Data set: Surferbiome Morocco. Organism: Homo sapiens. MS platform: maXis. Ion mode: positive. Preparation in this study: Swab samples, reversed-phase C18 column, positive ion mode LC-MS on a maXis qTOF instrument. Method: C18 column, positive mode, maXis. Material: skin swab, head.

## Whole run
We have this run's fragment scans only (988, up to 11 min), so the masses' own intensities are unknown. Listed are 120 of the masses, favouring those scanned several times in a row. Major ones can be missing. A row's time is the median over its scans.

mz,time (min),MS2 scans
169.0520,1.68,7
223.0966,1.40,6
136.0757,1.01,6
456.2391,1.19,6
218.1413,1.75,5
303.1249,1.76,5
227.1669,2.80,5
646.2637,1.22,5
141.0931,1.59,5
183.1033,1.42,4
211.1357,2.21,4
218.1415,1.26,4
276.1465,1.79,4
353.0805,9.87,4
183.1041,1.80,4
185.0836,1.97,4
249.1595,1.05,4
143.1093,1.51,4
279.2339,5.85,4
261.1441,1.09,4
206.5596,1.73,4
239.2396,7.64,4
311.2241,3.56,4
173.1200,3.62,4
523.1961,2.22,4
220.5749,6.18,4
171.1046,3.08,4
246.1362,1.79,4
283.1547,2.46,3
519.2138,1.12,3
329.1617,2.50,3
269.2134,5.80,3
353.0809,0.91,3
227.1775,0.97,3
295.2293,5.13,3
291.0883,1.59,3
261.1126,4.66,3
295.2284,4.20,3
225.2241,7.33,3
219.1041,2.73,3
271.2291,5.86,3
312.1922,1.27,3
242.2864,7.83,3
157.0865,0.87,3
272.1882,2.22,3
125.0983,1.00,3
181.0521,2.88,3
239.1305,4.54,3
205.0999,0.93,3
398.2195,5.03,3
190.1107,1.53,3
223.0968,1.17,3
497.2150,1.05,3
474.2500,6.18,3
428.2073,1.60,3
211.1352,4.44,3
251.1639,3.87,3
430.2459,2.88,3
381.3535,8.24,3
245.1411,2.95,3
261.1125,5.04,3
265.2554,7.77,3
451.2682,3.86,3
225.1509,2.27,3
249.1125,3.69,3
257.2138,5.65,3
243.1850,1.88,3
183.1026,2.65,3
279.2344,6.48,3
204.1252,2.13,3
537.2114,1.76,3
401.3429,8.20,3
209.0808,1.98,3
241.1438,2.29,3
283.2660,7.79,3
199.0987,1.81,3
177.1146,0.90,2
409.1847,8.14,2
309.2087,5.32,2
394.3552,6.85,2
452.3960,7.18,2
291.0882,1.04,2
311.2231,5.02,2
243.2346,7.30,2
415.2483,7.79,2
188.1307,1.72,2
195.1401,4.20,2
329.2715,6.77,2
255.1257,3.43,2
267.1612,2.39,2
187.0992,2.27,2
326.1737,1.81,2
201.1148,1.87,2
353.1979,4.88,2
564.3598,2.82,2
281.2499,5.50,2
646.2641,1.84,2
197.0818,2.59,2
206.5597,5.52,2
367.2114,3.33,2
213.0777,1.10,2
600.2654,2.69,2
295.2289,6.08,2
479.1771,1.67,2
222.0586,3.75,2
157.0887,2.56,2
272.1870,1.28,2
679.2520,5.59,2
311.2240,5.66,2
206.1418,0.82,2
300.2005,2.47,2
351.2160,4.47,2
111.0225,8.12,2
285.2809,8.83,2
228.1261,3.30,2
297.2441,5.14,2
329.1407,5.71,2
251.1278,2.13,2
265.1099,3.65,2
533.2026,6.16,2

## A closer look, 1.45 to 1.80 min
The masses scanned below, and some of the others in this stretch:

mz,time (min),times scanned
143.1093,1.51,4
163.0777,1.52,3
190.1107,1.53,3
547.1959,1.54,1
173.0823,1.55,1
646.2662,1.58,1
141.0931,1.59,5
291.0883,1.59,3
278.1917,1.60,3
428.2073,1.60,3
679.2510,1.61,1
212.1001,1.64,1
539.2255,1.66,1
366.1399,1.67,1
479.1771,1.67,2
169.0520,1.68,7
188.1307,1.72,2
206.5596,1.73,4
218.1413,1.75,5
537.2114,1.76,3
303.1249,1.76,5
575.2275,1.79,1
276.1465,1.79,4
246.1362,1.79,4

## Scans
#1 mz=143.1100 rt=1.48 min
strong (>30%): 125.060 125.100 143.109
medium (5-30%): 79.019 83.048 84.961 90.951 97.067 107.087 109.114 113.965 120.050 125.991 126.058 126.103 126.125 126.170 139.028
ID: Mass differences fit H2O to 125.100, C2H6O to 97.067. Small ions: 97.067 C6H9O+. No formula scored well. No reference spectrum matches.

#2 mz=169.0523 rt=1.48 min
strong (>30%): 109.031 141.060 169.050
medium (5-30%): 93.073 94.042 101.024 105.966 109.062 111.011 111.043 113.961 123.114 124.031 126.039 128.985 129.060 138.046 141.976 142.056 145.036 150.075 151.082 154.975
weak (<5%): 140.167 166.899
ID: Ion formula probably C8H9O4+. This scan alone may not settle the call. Some main peaks are unassigned, so the spectrum may be mixed.

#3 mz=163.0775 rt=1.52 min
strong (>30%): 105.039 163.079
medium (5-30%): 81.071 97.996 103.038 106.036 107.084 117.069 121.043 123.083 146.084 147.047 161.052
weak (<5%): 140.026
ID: Small ions: 123.083 C8H11O+, 81.071 C6H9+. No formula scored well. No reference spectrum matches.

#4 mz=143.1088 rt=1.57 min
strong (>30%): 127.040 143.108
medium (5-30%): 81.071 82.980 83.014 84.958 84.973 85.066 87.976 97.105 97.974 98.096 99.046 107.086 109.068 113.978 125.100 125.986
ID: Ion formula probably C8H15O2+.

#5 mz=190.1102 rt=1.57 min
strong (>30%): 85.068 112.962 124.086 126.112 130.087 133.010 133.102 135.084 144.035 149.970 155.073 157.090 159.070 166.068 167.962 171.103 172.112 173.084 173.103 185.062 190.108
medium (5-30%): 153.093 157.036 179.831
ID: Ion formula probably C8H16NO4+. This scan alone may not settle the call. Some main peaks are unassigned, so the spectrum may be mixed.

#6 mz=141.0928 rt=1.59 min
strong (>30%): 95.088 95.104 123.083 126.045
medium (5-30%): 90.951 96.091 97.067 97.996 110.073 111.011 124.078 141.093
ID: Ion formula probably C8H13O2+.

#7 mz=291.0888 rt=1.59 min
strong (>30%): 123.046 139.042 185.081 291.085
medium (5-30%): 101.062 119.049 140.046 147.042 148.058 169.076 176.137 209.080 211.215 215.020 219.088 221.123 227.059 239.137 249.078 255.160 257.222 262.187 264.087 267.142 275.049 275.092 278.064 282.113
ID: Mass differences fit C2H2O to 249.078. Small ions: 101.062 C5H9O2+. No formula scored well. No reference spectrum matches.

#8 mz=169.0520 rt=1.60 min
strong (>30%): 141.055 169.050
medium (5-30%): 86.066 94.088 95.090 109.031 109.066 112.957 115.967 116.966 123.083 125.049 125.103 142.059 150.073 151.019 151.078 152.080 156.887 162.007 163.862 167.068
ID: Ion formula probably C8H9O4+. This scan alone may not settle the call.

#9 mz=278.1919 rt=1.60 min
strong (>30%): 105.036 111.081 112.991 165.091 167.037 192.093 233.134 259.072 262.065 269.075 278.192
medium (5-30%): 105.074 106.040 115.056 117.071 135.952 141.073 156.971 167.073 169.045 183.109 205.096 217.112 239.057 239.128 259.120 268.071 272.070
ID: Ion formula probably C20H24N+. Some main peaks are unassigned, so the spectrum may be mixed.

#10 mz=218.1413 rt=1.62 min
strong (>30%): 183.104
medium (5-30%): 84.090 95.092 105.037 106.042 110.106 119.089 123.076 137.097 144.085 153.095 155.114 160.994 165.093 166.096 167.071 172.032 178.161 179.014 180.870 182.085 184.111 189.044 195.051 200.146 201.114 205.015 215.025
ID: Ion formula probably C10H20NO4+. Some main peaks are unassigned, so the spectrum may be mixed.

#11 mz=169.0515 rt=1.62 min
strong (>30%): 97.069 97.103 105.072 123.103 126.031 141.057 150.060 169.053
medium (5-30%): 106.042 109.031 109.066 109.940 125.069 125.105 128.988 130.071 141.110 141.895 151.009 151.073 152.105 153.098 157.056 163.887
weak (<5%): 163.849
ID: Mass differences fit CO to 141.057, C2H4O2 to 109.031. No formula scored well. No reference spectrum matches.

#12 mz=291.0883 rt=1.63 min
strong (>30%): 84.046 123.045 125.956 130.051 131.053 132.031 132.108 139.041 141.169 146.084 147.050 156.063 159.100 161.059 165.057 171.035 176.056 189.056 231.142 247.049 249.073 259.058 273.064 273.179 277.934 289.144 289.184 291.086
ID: Ion formula probably C15H15O6+. This scan alone may not settle the call. Some main peaks are unassigned, so the spectrum may be mixed.

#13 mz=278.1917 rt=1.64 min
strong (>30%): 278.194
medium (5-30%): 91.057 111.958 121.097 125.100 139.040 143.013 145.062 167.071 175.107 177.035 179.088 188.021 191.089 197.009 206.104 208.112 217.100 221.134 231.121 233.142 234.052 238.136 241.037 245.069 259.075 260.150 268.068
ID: Ion formula probably C20H24N+. This scan alone may not settle the call. Some main peaks are unassigned, so the spectrum may be mixed.

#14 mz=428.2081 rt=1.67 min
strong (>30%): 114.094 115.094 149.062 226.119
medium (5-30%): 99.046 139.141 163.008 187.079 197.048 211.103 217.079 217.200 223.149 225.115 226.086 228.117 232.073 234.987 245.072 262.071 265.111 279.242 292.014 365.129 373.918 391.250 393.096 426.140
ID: Small ions: 114.094 C6H12NO+. No formula scored well. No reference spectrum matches.

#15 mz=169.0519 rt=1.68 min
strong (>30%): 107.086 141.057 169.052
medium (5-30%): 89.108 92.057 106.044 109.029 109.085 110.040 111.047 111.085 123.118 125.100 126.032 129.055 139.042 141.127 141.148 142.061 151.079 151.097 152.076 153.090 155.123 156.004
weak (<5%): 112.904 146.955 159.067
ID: Ion formula probably C8H9O4+. This scan alone may not settle the call.

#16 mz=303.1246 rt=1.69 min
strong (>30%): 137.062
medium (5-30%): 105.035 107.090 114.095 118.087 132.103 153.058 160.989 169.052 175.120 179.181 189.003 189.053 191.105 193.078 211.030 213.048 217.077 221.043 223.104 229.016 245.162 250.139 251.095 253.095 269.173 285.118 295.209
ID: Ion formula probably C17H19O5+. This scan alone may not settle the call. Some main peaks are unassigned, so the spectrum may be mixed.

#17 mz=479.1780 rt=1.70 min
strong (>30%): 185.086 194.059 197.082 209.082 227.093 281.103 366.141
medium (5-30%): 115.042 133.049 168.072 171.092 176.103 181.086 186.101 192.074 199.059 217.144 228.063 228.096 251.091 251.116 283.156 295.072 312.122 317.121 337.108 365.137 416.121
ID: Tentatively Kelampayoside A, COc1cc(OC2OC(COC3OCC(O)(CO)C3O)C(O)C(O)C2O)cc(OC)c1OC or a related isomer (C20H30O13, [M+H]+). This scan alone may not settle the call. (p = 0.54).
Ranked candidates for C20H30O13 [M+H]+: Kelampayoside A, COc1cc(OC2OC(COC3OCC(O)(CO)C3O)C(O)C(O)C2O)cc(OC)c1OC: 0.09; COc1cc(OC2OC(COC3OCC(O)C(O)C3O)C(O)C(O)C2O)cc(OC)c1OC: 0.04; none of these: 0.87
Fragment ions: 133.049 = C5H9O4+; 181.086 = C10H13O3+; 197.082 = C10H13O4+; 209.082 = C11H13O4+; 217.144 = C11H21O4+; 227.093 = C11H15O5+; 251.091 = C13H15O5+; 251.116 = C10H19O7+; 281.103 = C14H17O6+ (loss of C6H14O7); 283.156 = C15H23O5+ (loss of C5H8O8)

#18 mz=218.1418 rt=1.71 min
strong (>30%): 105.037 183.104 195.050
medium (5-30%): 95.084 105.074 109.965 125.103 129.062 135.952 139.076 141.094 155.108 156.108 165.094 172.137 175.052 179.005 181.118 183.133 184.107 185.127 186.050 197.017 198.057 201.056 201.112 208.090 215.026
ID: Ion formula probably C10H20NO4+. Some main peaks are unassigned, so the spectrum may be mixed.

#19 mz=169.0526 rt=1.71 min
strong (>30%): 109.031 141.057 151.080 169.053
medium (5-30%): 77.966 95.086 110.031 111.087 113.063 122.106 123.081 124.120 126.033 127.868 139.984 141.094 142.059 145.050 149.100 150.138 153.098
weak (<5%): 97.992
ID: Ion formula C8H9O4+; adduct and structure open. This scan alone may not settle the call.

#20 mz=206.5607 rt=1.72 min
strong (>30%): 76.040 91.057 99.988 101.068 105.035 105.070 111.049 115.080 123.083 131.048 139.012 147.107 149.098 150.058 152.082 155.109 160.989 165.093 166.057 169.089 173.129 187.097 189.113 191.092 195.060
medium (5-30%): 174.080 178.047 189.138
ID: No formula scored well. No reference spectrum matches.

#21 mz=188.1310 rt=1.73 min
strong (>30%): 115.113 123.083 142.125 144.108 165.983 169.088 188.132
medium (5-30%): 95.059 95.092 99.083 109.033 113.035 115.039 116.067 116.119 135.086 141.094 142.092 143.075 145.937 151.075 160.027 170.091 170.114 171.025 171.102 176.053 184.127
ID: Ion formula probably C9H18NO3+. Some main peaks are unassigned, so the spectrum may be mixed.

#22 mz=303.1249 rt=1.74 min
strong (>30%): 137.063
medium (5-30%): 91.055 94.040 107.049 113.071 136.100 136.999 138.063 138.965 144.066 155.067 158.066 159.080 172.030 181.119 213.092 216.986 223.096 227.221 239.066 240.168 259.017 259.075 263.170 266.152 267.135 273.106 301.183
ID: Ion formula probably C17H19O5+. This scan alone may not settle the call. Some main peaks are unassigned, so the spectrum may be mixed.

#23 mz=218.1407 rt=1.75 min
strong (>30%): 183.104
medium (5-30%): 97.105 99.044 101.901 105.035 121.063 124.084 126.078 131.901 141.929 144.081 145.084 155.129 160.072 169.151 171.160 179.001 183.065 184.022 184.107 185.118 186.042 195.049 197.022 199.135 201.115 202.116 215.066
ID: Ion formula probably C10H20NO4+. Some main peaks are unassigned, so the spectrum may be mixed.

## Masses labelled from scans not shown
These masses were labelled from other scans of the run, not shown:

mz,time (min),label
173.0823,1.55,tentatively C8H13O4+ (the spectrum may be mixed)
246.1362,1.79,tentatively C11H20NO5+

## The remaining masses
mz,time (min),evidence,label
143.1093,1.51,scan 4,tentatively C8H15O2+
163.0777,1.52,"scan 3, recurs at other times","unassigned (perhaps background, or a peak's tail)"
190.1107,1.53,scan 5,tentatively C8H16NO4+ (the spectrum may be mixed)
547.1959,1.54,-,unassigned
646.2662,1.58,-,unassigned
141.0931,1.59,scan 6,tentatively C8H13O2+
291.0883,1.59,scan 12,tentatively C15H15O6+ (the spectrum may be mixed)
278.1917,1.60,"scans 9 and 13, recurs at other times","tentatively C20H24N+ (the spectrum may be mixed) (perhaps background, or a peak's tail)"
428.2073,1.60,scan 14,unassigned
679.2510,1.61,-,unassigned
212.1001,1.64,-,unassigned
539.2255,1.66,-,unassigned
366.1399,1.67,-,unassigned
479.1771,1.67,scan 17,"tentatively Kelampayoside A or an isomer, C20H30O13 [M+H]+"
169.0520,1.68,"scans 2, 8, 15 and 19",tentatively C8H9O4+ (the spectrum may be mixed)
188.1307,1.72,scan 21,tentatively C9H18NO3+ (the spectrum may be mixed)
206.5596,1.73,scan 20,unassigned
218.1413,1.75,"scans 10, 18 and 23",tentatively C10H20NO4+ (the spectrum may be mixed)
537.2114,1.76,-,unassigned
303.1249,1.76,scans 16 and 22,tentatively C17H19O5+ (the spectrum may be mixed)
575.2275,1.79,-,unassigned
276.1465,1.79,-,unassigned